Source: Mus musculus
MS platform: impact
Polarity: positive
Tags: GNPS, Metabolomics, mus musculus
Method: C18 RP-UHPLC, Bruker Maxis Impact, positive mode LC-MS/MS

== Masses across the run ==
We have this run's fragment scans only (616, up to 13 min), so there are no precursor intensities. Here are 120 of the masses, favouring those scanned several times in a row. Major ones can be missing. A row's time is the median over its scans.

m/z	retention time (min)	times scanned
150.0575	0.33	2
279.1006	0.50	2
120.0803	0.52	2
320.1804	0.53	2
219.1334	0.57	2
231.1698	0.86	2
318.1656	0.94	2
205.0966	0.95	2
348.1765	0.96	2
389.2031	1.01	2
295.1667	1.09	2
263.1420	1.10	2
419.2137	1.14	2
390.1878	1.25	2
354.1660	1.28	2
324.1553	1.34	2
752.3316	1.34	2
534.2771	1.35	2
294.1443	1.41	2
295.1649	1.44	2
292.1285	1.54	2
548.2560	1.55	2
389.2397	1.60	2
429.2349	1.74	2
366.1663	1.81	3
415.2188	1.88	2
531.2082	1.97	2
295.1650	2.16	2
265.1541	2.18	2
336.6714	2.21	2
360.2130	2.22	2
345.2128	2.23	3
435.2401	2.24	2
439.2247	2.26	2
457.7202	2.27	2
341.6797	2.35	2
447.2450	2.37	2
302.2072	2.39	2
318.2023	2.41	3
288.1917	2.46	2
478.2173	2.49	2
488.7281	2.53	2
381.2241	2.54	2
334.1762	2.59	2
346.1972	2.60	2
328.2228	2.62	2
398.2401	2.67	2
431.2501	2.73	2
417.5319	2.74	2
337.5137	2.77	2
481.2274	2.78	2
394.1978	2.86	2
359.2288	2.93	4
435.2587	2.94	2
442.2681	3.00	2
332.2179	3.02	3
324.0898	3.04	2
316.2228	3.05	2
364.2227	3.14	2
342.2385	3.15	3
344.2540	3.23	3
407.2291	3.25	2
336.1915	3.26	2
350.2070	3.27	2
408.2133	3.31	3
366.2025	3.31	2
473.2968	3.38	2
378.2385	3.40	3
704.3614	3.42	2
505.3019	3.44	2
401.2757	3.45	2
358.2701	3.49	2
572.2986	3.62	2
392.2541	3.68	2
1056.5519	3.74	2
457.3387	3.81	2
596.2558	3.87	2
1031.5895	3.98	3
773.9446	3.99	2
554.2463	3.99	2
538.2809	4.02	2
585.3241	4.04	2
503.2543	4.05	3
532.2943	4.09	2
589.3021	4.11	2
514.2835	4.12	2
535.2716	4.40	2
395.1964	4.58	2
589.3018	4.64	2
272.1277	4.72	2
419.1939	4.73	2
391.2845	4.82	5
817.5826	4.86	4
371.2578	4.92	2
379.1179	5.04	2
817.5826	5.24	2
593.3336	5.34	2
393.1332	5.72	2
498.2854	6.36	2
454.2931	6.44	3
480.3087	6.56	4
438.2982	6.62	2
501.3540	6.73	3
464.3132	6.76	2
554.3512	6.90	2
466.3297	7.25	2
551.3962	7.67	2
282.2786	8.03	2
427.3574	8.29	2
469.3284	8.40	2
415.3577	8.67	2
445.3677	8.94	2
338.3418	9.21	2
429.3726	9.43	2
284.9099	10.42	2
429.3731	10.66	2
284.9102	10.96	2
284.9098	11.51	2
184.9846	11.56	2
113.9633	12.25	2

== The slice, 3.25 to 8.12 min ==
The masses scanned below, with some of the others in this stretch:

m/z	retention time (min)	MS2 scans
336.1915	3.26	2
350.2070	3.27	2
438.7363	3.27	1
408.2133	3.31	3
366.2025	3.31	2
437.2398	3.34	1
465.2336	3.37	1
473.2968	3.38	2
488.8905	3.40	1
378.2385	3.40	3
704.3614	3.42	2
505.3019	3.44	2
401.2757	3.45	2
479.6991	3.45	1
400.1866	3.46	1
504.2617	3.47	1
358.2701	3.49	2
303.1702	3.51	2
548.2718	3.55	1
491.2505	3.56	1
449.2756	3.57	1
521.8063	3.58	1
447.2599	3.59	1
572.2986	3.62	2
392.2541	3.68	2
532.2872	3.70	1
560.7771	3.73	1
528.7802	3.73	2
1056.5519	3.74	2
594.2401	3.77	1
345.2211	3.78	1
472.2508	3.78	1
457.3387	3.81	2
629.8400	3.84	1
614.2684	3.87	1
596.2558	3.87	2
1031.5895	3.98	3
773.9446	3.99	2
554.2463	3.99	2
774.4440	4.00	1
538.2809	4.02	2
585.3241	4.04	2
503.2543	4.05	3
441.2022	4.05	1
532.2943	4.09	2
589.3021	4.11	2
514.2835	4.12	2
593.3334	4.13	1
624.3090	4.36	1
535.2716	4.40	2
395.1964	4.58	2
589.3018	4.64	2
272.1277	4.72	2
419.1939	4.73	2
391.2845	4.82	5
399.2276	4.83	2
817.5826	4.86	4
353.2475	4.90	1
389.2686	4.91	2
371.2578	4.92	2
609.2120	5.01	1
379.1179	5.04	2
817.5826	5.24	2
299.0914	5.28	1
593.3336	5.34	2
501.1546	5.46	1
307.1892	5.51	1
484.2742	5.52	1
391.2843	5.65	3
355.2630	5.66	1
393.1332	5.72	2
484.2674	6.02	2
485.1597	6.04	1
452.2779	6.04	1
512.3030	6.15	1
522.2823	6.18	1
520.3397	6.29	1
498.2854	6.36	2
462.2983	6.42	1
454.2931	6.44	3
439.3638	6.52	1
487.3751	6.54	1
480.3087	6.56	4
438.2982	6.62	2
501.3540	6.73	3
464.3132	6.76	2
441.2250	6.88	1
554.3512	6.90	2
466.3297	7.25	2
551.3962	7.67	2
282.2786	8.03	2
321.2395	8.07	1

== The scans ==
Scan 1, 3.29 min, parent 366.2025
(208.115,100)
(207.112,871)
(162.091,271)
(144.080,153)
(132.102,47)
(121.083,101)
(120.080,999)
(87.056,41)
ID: Likely formula C18H27N3O5 ([M+H]+, ion C18H28N3O5+). Estimated probability 1.00.
Peaks:
87.056: C3H7N2O+
132.102: C6H14NO2+
144.080: C10H10N+
162.091: C10H12NO+
207.112: C11H15N2O2+ loss of C7H13NO3
Chance of each structure for C18H27N3O5 [M+H]+:
Ser-Phe-Leu, CC(C)CC(NC(=O)C(Cc1ccccc1)NC(=O)C(N)CO)C(=O)O: 23%
Ser-Phe-Ile, CCC(C)C(NC(=O)C(Cc1ccccc1)NC(=O)C(N)CO)C(=O)O: 15%
none of these: 62%

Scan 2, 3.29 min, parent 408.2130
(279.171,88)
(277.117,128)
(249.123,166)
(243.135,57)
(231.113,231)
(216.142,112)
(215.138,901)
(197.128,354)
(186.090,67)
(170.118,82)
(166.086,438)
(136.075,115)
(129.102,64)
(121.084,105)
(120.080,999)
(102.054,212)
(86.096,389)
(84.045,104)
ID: Tentatively Glu-Leu-Phe, CC(C)CC(NC(=O)C(N)CCC(=O)O)C(=O)NC(Cc1ccccc1)C(=O)O or a related isomer (C20H29N3O6, [M+H]+). Estimated probability 0.59. Class: Polypeptides.
Peaks:
84.045: C4H6NO+
86.096: C5H12N+
102.054: C4H8NO2+
129.102: C6H13N2O+
136.075: C8H10NO+
166.086: C9H12NO2+
170.118: C9H16NO2+
186.090: C12H12NO+
197.128: C10H17N2O2+
215.138: C10H19N2O3+ loss of C10H11NO3
249.123: C13H17N2O3+ loss of C7H13NO3
277.117: C14H17N2O4+ loss of C6H13NO2

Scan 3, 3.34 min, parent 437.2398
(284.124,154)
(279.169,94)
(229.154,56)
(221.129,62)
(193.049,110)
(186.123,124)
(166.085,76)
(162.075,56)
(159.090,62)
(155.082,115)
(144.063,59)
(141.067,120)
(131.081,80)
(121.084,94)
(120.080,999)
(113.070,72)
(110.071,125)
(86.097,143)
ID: Likely formula C21H32N4O6 ([M+H]+, ion C21H33N4O6+). Estimated probability 0.91. Class: Polypeptides. A better scan would help confirm this.
Peaks:
110.071: C5H8N3+
113.070: C5H9N2O+
131.081: C5H11N2O2+
155.082: C7H11N2O2+
166.085: C9H12NO2+
186.123: C8H16N3O2+
193.049: C10H9O4+
229.154: C11H21N2O3+
279.169: C15H23N2O3+ loss of C6H10N2O3
284.124: C12H18N3O5+ loss of C9H15NO

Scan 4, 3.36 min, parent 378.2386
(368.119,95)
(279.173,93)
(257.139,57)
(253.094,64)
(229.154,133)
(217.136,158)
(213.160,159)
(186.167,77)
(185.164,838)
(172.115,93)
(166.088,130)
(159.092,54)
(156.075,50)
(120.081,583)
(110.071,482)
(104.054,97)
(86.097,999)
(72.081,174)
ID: Likely formula C20H31N3O4 ([M+H]+, ion C20H32N3O4+). Estimated probability 0.95. Class: Polypeptides.
Peaks:
72.081: C4H10N+
86.097: C5H12N+
110.071: C5H8N3+
156.075: C6H10N3O2+
185.164: C10H21N2O+ loss of C10H11NO3
229.154: C11H21N2O3+ loss of C9H11NO
Chance of each structure for C20H31N3O4 [M+H]+:
Val-Leu-Phe, CC(C)CC(NC(=O)C(N)C(C)C)C(=O)NC(Cc1ccccc1)C(=O)O: 19%
Val-Ile-Phe, CCC(C)C(NC(=O)C(N)C(C)C)C(=O)NC(Cc1ccccc1)C(=O)O: 8%
none of these: 73%

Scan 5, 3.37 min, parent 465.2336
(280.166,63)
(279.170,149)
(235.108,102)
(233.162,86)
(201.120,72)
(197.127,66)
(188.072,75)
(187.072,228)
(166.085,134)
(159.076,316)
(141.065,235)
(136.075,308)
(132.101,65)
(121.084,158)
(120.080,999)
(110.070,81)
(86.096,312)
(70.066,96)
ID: Likely formula C22H32N4O7 ([M+H]+, ion C22H33N4O7+). Estimated probability 0.88.
Peaks:
70.066: C4H8N+
86.096: C5H12N+
110.070: C5H8N3+
132.101: C6H14NO2+
136.075: C8H10NO+
141.065: C6H9N2O2+
159.076: C6H11N2O3+
166.085: C9H12NO2+
197.127: C10H17N2O2+
279.170: C15H23N2O3+ loss of C7H10N2O4

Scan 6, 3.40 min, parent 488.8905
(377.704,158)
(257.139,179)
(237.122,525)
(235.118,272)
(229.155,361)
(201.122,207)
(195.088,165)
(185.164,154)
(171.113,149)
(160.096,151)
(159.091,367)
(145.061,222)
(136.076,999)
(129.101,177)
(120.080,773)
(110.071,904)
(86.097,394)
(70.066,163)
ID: By mass alone: 159.091 C10H11N2+, 136.076 C8H10NO+. Commonly read as 159.091 (tryptophan immonium), 136.076 (tyrosine immonium), though other structures fit. Formula: undetermined. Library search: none.

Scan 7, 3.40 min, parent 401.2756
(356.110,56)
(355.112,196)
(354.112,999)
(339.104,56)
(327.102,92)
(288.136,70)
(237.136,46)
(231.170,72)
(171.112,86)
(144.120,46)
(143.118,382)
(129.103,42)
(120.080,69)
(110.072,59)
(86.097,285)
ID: Composition C19H37N4O5+; not identified further. A better scan would help confirm this. Much of the strong signal is not assigned to this ion.

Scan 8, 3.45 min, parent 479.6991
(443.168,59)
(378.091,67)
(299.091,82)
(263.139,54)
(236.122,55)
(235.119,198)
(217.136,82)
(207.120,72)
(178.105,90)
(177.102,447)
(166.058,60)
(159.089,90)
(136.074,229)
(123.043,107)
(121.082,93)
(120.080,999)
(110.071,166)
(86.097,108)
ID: By mass alone: 86.097 C5H12N+. Formula: undetermined. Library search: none.

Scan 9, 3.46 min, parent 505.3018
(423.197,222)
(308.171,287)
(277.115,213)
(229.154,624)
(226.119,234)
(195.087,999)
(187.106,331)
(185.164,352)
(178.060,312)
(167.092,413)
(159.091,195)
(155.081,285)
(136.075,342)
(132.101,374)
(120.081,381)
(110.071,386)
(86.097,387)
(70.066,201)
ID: Likely formula C26H40N4O6 ([M+H]+, ion C26H41N4O6+). Estimated probability 0.86.
Peaks:
110.071: C5H8N3+
132.101: C6H14NO2+
136.075: C8H10NO+
155.081: C7H11N2O2+
159.091: C10H11N2+
178.060: C8H8N3O2+
185.164: C10H21N2O+
187.106: C8H15N2O3+
195.087: C8H11N4O2+
226.119: C10H16N3O3+
229.154: C11H21N2O3+
308.171: C16H24N2O4+•

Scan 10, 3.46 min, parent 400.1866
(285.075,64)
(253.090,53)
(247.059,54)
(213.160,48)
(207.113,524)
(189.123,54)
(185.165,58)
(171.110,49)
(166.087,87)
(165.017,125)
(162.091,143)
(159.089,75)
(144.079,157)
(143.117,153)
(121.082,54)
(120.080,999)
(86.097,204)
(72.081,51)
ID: Likely Phe-Ser-Phe, NC(Cc1ccccc1)C(=O)NC(CO)C(=O)NC(Cc1ccccc1)C(=O)O or a close isomer (C21H25N3O5, [M+H]+). Estimated probability 0.71. Class: Polypeptides.
Peaks:
72.081: C4H10N+
143.117: C7H15N2O+
144.079: C10H10N+
162.091: C10H12NO+
165.017: C8H5O4+
189.123: C8H17N2O3+
207.113: C11H15N2O2+ loss of C10H11NO3
213.160: C11H21N2O2+ loss of C10H5NO3
247.059: C13H11O5+ loss of C8H15N3
285.075: C16H13O5+ loss of C5H13N3

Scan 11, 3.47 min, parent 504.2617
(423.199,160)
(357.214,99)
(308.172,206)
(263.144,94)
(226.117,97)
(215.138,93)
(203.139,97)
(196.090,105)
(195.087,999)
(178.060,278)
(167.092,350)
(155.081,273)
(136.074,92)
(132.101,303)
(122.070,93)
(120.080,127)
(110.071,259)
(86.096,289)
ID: By mass alone: 155.081 C7H11N2O2+, 122.070 C6H8N3+, 110.071 C5H8N3+, 86.096 C5H12N+. Commonly read as 110.071 (histidine immonium), 86.096 (leucine or isoleucine immonium), though other structures fit. Formula: undetermined. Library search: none.

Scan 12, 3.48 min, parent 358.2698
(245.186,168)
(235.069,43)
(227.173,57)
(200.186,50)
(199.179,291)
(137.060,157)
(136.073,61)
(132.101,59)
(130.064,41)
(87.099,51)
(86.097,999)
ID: Likely formula C18H35N3O4 ([M+H]+, ion C18H36N3O4+). Estimated probability 0.96.
Peaks:
86.097: C5H12N+
130.064: C9H8N+
132.101: C6H14NO2+
137.060: C8H9O2+
199.179: C11H23N2O+ loss of C7H13NO3
245.186: C12H25N2O3+ loss of C6H11NO
Chance of each structure for C18H35N3O4 [M+H]+:
Leu-leu-leu, CC(C)CC(N)C(=O)NC(CC(C)C)C(=O)NC(CC(C)C)C(=O)O: 15%
Ile-Ile-Ile, CCC(C)C(N)C(=O)NC(C(=O)NC(C(=O)O)C(C)CC)C(C)CC: 4%
none of these: 81%

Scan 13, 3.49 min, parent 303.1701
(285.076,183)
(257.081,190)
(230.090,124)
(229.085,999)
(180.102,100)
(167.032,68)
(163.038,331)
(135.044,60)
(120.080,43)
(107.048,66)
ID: Composition C17H23N2O3+; not identified further. A better scan would help confirm this. Estimated probability 0.96.
Peaks:
107.048: C7H7O+ loss of C10H16N2O2
135.044: C8H7O2+ loss of C9H16N2O
163.038: C9H7O3+ loss of C8H16N2
180.102: C10H14NO2+ loss of C7H9NO
229.085: C14H13O3+ loss of C3H10N2

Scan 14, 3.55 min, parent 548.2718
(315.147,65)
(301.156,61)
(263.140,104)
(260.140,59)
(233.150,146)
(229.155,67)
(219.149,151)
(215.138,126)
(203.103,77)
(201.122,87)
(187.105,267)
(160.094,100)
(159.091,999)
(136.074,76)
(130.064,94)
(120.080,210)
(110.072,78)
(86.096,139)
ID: Likely formula C26H37N5O8 ([M+H]+, ion C26H38N5O8+). Estimated probability 0.87. Class: Polypeptides.
Peaks:
86.096: C5H12N+
130.064: C9H8N+
159.091: C10H11N2+
201.122: C9H17N2O3+
215.138: C10H19N2O3+
219.149: C13H19N2O+
229.155: C11H21N2O3+
233.150: C13H19N3O+•
263.140: C17H17N3+•

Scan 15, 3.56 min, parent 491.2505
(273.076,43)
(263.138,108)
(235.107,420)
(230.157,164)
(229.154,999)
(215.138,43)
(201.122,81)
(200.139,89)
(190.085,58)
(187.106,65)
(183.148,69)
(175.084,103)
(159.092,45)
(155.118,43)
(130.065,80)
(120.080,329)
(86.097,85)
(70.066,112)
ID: Likely formula C24H34N4O7 ([M+H]+, ion C24H35N4O7+). Estimated probability 0.87.
Peaks:
70.066: C4H8N+
86.097: C5H12N+
130.065: C9H8N+
155.118: C8H15N2O+
159.092: C10H11N2+
183.148: C10H19N2O+
190.085: C11H12NO2+
200.139: C9H18N3O2+
201.122: C9H17N2O3+
215.138: C10H19N2O3+
229.154: C11H21N2O3+
235.107: C12H15N2O3+
263.138: C14H19N2O3+
Chance of each structure for C24H34N4O7 [M+H]+:
CCC(C)C(NC(=O)C1CCCN1C(=O)C(Cc1ccccc1)NC(=O)C(N)CC(=O)O)C(=O)O (in silico): 15%
CC(C)CC(NC(=O)C1CCCN1C(=O)C(Cc1ccccc1)NC(=O)C(N)CC(=O)O)C(=O)O (in silico): 6%
none of these: 79%

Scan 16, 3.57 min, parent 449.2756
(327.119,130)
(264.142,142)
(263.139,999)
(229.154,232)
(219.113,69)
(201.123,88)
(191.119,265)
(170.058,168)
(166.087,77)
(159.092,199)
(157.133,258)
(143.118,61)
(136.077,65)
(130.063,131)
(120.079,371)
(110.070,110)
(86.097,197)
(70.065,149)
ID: Likely formula C23H36N4O5 ([M+H]+, ion C23H37N4O5+). A better scan would help confirm this. Estimated probability 0.85.
Peaks:
70.065: C4H8N+
86.097: C5H12N+
110.070: C5H8N3+
157.133: C8H17N2O+
159.092: C10H11N2+
170.058: C9H6N4+•
201.123: C9H17N2O3+
219.113: C12H15N2O2+
229.154: C11H21N2O3+
263.139: C14H19N2O3+ loss of C9H18N2O2

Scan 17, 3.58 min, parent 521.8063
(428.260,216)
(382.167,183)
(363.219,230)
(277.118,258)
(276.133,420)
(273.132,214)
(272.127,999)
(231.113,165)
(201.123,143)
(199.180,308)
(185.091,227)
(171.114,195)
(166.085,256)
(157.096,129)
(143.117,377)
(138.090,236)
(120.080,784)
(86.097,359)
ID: Formula: undetermined. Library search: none.

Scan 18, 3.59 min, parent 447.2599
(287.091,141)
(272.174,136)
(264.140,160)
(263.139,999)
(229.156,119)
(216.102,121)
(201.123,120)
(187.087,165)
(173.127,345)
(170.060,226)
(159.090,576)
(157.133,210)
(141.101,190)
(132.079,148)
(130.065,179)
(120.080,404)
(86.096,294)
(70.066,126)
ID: Likely formula C23H34N4O5 ([M+H]+, ion C23H35N4O5+). Estimated probability 0.70.
Peaks:
86.096: C5H12N+
130.065: C9H8N+
132.079: C9H10N+
157.133: C8H17N2O+
159.090: C10H11N2+
170.060: C11H8NO+
173.127: C8H17N2O2+
201.123: C9H17N2O3+
216.102: C13H14NO2+
229.156: C14H19N3+•
263.139: C14H19N2O3+ loss of C9H16N2O2
272.174: C16H22N3O+ loss of C7H13NO4
287.091: C16H15O5+ loss of C7H20N4

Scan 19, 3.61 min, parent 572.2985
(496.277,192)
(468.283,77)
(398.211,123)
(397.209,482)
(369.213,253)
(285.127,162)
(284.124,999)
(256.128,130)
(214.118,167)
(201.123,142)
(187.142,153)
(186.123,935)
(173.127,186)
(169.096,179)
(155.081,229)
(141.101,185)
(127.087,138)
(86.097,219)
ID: By mass alone: 169.096 C8H13N2O2+, 155.081 C7H11N2O2+, 127.087 C6H11N2O+, 86.097 C5H12N+. Commonly read as 86.097 (leucine or isoleucine immonium), though other structures fit. Formula: undetermined. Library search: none.

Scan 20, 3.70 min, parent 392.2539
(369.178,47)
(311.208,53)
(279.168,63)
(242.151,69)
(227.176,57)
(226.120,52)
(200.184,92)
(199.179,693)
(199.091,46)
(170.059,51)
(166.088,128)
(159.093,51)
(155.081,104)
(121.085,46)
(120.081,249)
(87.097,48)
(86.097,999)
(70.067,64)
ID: Likely formula C21H33N3O4 ([M+H]+, ion C21H34N3O4+). Estimated probability 0.95. Class: Polypeptides.
Peaks:
86.097: C5H12N+
155.081: C7H11N2O2+
170.059: C11H8NO+
199.179: C11H23N2O+ loss of C10H11NO3
Chance of each structure for C21H33N3O4 [M+H]+:
Leu-Leu-Phe, CC(C)CC(N)C(=O)NC(CC(C)C)C(=O)NC(Cc1ccccc1)C(=O)O: 14%
Ile-Leu-Phe, CCC(C)C(N)C(=O)NC(CC(C)C)C(=O)NC(Cc1ccccc1)C(=O)O: 5%
Ile-Ile-Phe, CCC(C)C(N)C(=O)NC(C(=O)NC(Cc1ccccc1)C(=O)O)C(C)CC: 4%
Leu-Ile-Phe, CCC(C)C(NC(=O)C(N)CC(C)C)C(=O)NC(Cc1ccccc1)C(=O)O: 3%
none of these: 74%

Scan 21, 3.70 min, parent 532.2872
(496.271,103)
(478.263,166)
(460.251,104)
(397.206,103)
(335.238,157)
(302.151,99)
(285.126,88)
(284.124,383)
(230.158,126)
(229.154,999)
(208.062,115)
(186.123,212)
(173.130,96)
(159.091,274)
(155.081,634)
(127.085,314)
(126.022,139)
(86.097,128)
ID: By mass alone: 159.091 C10H11N2+, 155.081 C7H11N2O2+, 86.097 C5H12N+. Commonly read as 159.091 (tryptophan immonium), though other structures fit. Formula: undetermined. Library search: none.

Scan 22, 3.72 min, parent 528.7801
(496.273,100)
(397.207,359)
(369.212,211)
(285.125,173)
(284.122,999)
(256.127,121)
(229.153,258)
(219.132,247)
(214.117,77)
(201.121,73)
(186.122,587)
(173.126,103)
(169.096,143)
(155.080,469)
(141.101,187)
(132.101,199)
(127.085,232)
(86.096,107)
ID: By mass alone: 86.096 C5H12N+. Formula: undetermined. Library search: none.

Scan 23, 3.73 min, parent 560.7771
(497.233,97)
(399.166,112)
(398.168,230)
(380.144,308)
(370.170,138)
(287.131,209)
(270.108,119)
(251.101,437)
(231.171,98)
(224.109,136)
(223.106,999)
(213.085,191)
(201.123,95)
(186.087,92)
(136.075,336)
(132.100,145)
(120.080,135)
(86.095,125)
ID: By mass alone: 136.075 C8H10NO+. Commonly read as 136.075 (tyrosine immonium), though other structures fit. Formula: undetermined. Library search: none.

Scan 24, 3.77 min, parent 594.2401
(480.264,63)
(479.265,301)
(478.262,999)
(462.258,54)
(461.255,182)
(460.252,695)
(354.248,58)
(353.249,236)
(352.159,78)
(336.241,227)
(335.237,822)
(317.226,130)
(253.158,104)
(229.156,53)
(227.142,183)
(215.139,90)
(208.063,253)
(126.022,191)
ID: Likely formula C26H43NO10S2 ([M+H]+, ion C26H44NO10S2+). Estimated probability 0.86.
Peaks:
126.022: C2H8NO3S+
208.063: C7H14NO4S+
227.142: C16H19O+
253.158: C18H21O+
317.226: C24H29+
335.237: C24H31O+
353.249: C21H37O2S+
354.248: C16H36NO7+
Chance of each structure for C26H43NO10S2 [M+H]+:
CC(CCC(=O)NCCS(=O)(=O)O)C1CCC2C3C(=O)CC4CC(OS(=O)(=O)O)CCC4(C)C3CC(O)C12C (in silico): 4%
CC(CCC(=O)NCCS(=O)(=O)O)C1CCC2C3C(OS(=O)(=O)O)CC4CC(=O)CCC4(C)C3CC(O)C12C (in silico): 3%
CC(CCC(=O)NCCS(=O)(=O)O)C1CCC2C3C(O)CC4CC(=O)CCC4(C)C3CC(OS(=O)(=O)O)C12C (in silico): 3%
none of these: 90%

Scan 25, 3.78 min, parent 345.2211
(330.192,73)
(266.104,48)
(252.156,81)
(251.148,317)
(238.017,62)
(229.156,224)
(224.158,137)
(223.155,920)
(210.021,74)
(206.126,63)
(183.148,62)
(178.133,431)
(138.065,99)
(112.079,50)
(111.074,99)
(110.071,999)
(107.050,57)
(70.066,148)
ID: Likely magnesium adduct ion: MgC13H34N2O5Na+. Estimated probability 0.51.

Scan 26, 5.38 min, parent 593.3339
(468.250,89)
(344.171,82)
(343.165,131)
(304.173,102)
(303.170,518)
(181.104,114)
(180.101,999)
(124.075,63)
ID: Tentatively Urobilinogen, CCC1=C(C)C(Cc2[nH]c(Cc3[nH]c(CC4NC(=O)C(C)=C4CC)c(C)c3CCC(=O)O)c(CCC(=O)O)c2C)NC1=O (C33H44N4O6, [M+H]+). Estimated probability 0.65. Class: Tetrapyrroles and derivatives.
Peaks:
124.075: C7H10NO+
180.101: C10H14NO2+
303.170: C17H23N2O3+
343.165: C19H23N2O4+
Chance of each structure for C33H44N4O6 [M+H]+:
Urobilinogen, CCC1=C(C)C(Cc2[nH]c(Cc3[nH]c(CC4NC(=O)C(C)=C4CC)c(C)c3CCC(=O)O)c(CCC(=O)O)c2C)NC1=O: 65%
CCC1=C(C)C(Cc2[nH]c(Cc3[nH]c(CC4NC(=O)C(CC)=C4C)c(C)c3CCC(=O)O)c(CCC(=O)O)c2C)NC1=O: 6%
none of these: 29%

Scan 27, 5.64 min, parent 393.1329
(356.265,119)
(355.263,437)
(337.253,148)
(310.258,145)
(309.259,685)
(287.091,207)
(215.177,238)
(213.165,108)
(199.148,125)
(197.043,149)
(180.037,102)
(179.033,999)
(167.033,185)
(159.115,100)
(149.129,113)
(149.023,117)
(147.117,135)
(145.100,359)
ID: Likely formula C23H20O6 ([M+H]+, ion C23H21O6+).

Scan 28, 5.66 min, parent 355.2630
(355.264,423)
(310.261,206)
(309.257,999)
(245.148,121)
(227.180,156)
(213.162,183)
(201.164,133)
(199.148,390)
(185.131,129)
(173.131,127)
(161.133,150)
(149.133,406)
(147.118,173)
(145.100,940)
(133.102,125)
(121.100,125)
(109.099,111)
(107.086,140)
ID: Composition C24H35O2+; not identified further. Estimated probability 1.00. Class: Steroids and steroid derivatives. May be an in-source fragment.
Peaks:
107.086: C8H11+
121.100: C9H13+
145.100: C11H13+
149.133: C11H17+
173.131: C13H17+ loss of C11H18O2
199.148: C15H19+ loss of C9H16O2
201.164: C15H21+ loss of C9H14O2
309.257: C23H33+ loss of CH2O2
355.264: precursor

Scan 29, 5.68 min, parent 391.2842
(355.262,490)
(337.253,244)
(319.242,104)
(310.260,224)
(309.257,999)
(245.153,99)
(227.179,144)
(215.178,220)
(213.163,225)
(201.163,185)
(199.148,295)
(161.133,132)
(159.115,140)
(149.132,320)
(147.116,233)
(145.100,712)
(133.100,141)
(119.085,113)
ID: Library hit: 12-Ketolithocholic acid; C24H38O4; [M+H]+; CC(CCC(=O)O)C1CCC2C3CCC4CC(O)CCC4(C)C3CC(=O)C12C.
Peaks:
119.085: C9H11+
133.100: C10H13+
145.100: C11H13+
147.116: C11H15+
149.132: C11H17+
161.133: C12H17+
199.148: C15H19+ loss of C9H20O4
201.163: C15H21+ loss of C9H18O4
213.163: C16H21+ loss of C8H18O4
215.178: C16H23+ loss of C8H16O4
227.179: C17H23+ loss of C7H16O4
245.153: C16H21O2+ loss of C8H18O2
309.257: C23H33+
319.242: C24H31+
337.253: C24H33O+ loss of 3 H2O
355.262: C24H35O2+ loss of 2 H2O

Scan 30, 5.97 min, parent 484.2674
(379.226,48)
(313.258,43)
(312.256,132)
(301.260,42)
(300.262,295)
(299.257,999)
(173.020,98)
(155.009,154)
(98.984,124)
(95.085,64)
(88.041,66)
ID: Composition C21H43NO9P+; not identified further. Estimated probability 1.00. Class: Glycerophospholipids.
Peaks:
95.085: C7H11+
98.984: H4O4P+
173.020: C3H10O6P+
299.257: C18H35O3+ loss of C3H8NO6P

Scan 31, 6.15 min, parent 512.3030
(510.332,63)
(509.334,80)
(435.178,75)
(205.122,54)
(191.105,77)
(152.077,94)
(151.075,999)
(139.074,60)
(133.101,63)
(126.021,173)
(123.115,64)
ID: Likely formula C27H45NO6S ([M+H]+, ion C27H46NO6S+). Estimated probability 0.80.
Peaks:
126.021: C2H8NO3S+
133.101: C10H13+
139.074: C8H11O2+
151.075: C9H11O2+
191.105: C12H15O2+
205.122: C13H17O2+
Chance of each structure for C27H45NO6S [M+H]+:
Cc1c(O)cc2c(c1C)OC(C)(CCCC(C)CCCC(C)CCC(=O)NCCS(=O)(=O)O)CC2 (in silico): 17%
none of these: 83%

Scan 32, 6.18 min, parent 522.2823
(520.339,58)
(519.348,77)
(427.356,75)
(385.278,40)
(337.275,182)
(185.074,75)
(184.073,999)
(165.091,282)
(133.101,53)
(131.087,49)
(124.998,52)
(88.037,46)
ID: A weak lead: LPS 18:2, C24H44NO9P, [M+H]+. A better scan would help confirm this. Estimated probability 0.61.
Peaks:
133.101: C10H13+
165.091: C10H13O2+
184.073: C5H15NO4P+

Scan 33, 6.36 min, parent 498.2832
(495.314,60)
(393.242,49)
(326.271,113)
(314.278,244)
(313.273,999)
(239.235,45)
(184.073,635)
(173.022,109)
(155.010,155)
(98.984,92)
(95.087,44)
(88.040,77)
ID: A weak lead: LPS 16:0, C22H44NO9P, [M+H]+. Estimated probability 0.69.
Peaks:
88.040: C3H6NO2+
98.984: H4O4P+
155.010: C3H8O5P+
184.073: C5H15NO4P+
313.273: C19H37O3+ loss of C3H8NO6P

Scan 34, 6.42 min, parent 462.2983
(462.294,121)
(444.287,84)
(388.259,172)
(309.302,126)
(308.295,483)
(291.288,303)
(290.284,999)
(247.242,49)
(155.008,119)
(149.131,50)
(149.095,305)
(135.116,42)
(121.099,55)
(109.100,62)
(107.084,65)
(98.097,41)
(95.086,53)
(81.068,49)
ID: Probably LPE O-18:3, C23H44NO6P, as [M+H]+. Estimated probability 0.87.
Peaks:
95.086: C7H11+
98.097: C6H12N+
109.100: C8H13+
135.116: C10H15+
149.095: C10H13O+
149.131: C11H17+
247.242: C18H31+
290.284: C20H36N+ loss of C3H9O6P
308.295: C20H38NO+ loss of C3H7O5P
388.259: C20H39NO4P+ loss of C3H6O2
444.287: C23H43NO5P+ loss of H2O
462.294: precursor

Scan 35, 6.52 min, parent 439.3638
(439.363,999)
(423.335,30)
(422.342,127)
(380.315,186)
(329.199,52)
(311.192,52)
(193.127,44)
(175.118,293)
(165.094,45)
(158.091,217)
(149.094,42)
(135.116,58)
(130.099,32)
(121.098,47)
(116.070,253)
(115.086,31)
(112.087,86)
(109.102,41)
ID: Probably FA 18:1 amide of arginine, C24H46N4O3, as [M+H]+. Estimated probability 0.84.
Peaks:
109.102: C8H13+
112.087: C5H10N3+
115.086: C5H11N2O+
116.070: C5H10NO2+
135.116: C10H15+
149.094: C8H11N3+•
158.091: C6H12N3O2+
175.118: C6H15N4O2+
380.315: C23H42NO3+ loss of CH5N3
439.363: precursor

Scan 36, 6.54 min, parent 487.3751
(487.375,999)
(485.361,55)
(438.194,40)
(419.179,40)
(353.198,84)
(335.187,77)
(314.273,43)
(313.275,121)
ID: Ion formula probably C29H52NaO4+. This ion alone may not settle the call.

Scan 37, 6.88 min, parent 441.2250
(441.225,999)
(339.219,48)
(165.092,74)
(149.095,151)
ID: [M+Na]+ of C24H34O6: COCC(Cc1ccc(OC)c(OC)c1)C(COC)Cc1ccc(OC)c(OC)c1. Estimated probability 0.95.
Peaks:
149.095: C10H13O+
441.225: precursor
Chance of each structure for C24H34O6 [M+Na]+:
COCC(Cc1ccc(OC)c(OC)c1)C(COC)Cc1ccc(OC)c(OC)c1: 95%
none of these: 5%

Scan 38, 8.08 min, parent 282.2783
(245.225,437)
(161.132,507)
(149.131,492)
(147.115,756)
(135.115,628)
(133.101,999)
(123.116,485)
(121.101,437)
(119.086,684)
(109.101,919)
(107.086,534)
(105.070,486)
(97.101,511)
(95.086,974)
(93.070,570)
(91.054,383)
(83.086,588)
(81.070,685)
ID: Composition C18H36NO+; not identified further. Estimated probability 0.95.
Peaks:
81.070: C6H9+
91.054: C7H7+
93.070: C7H9+
95.086: C7H11+ loss of C11H25NO
97.101: C7H13+ loss of C11H23NO
105.070: C8H9+
107.086: C8H11+
109.101: C8H13+ loss of C10H23NO
119.086: C9H11+
121.101: C9H13+
123.116: C9H15+ loss of C9H21NO
133.101: C10H13+
147.115: C11H15+
149.131: C11H17+

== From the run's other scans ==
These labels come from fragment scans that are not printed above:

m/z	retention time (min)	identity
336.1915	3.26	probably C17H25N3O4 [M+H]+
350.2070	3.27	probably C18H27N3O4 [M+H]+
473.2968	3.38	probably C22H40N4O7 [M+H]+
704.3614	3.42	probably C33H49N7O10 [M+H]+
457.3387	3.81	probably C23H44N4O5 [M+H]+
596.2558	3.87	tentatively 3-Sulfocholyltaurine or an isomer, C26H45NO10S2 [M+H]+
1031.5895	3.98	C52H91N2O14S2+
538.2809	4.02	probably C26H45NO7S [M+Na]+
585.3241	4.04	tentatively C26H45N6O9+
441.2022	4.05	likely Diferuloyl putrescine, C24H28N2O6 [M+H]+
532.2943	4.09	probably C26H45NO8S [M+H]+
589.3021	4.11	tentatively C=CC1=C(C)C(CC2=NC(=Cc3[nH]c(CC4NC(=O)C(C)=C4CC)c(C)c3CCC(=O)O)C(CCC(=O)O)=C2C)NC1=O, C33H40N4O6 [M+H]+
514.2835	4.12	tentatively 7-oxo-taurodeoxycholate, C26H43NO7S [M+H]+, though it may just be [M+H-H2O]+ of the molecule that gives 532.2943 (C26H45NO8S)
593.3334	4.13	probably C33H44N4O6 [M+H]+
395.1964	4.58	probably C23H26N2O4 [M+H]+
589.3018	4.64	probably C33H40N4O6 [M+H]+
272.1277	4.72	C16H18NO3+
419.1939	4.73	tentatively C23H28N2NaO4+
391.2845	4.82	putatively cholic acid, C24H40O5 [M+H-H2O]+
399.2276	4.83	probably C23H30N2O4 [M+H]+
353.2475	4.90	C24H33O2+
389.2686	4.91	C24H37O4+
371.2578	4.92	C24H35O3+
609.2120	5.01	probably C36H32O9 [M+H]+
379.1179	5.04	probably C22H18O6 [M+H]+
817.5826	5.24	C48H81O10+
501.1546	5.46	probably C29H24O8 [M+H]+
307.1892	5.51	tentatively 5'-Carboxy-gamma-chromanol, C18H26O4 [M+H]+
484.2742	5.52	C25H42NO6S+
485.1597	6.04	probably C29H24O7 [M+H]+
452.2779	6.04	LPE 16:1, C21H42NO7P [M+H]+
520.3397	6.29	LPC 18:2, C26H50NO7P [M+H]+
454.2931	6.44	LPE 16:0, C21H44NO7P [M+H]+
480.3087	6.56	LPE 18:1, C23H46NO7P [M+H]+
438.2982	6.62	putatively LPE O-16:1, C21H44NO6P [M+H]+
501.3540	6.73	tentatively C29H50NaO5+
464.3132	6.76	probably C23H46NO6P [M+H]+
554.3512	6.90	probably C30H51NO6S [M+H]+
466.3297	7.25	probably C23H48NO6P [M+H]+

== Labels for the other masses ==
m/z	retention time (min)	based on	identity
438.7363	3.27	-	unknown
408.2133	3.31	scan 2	tentatively Glu-Leu-Phe or an isomer, C20H29N3O6 [M+H]+
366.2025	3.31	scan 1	probably C18H27N3O5 [M+H]+
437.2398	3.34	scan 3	probably C21H32N4O6 [M+H]+
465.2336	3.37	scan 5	probably C22H32N4O7 [M+H]+
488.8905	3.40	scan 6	unknown
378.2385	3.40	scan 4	probably C20H31N3O4 [M+H]+
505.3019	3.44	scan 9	probably C26H40N4O6 [M+H]+
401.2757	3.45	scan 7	probably C19H37N4O5+ (the spectrum may be mixed)
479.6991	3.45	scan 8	unknown
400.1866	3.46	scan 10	likely Phe-Ser-Phe or an isomer, C21H25N3O5 [M+H]+
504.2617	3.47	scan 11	unknown
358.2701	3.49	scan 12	probably C18H35N3O4 [M+H]+
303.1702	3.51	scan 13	probably C17H23N2O3+
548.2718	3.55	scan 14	probably C26H37N5O8 [M+H]+
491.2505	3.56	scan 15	probably C24H34N4O7 [M+H]+
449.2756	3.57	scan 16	probably C23H36N4O5 [M+H]+
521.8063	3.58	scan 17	unknown
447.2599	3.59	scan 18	probably C23H34N4O5 [M+H]+
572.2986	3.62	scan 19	unknown
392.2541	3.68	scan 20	probably C21H33N3O4 [M+H]+
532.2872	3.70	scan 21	unknown
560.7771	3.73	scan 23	unknown
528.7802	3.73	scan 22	unknown
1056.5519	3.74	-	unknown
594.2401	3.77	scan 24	probably C26H43NO10S2 [M+H]+
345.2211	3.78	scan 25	probably a magnesium adduct ion
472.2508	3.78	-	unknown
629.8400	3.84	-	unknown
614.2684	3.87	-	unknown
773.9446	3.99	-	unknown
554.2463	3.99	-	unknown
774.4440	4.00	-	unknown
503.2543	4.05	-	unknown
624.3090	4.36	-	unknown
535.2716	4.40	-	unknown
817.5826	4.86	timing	probably [2M+H]+ of the molecule that gives 391.2845 (putatively cholic acid)
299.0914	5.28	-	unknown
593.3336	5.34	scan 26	tentatively Urobilinogen, C33H44N4O6 [M+H]+
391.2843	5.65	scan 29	putatively 12-Ketolithocholic acid, C24H38O4 [M+H]+
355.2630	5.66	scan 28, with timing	probably [M+H-2H2O]+ of the molecule that gives 391.2843 (putatively 12-Ketolithocholic acid)
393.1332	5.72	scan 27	probably C23H20O6 [M+H]+
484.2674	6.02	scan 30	C21H43NO9P+
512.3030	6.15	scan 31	probably C27H45NO6S [M+H]+
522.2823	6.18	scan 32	tentatively LPS 18:2, C24H44NO9P [M+H]+
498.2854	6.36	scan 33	tentatively LPS 16:0, C22H44NO9P [M+H]+
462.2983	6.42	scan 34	likely LPE O-18:3, C23H44NO6P [M+H]+
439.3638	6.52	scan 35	likely FA 18:1 amide of arginine, C24H46N4O3 [M+H]+
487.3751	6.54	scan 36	tentatively C29H52NaO4+
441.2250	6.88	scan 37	COCC(Cc1ccc(OC)c(OC)c1)C(COC)Cc1ccc(OC)c(OC)c1, C24H34O6 [M+Na]+
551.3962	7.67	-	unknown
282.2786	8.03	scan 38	C18H36NO+
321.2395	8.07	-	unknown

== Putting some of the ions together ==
- At 4.82 min, 2 masses probably come from one molecule, putatively cholic acid (C24H40O5): 391.2845 [M+H-H2O]+ and 817.5826 [2M+H]+.
- At 5.65 min, 2 masses probably come from one molecule, putatively 12-Ketolithocholic acid (C24H38O4): 391.2843 [M+H]+ and 355.2630 [M+H-2H2O]+.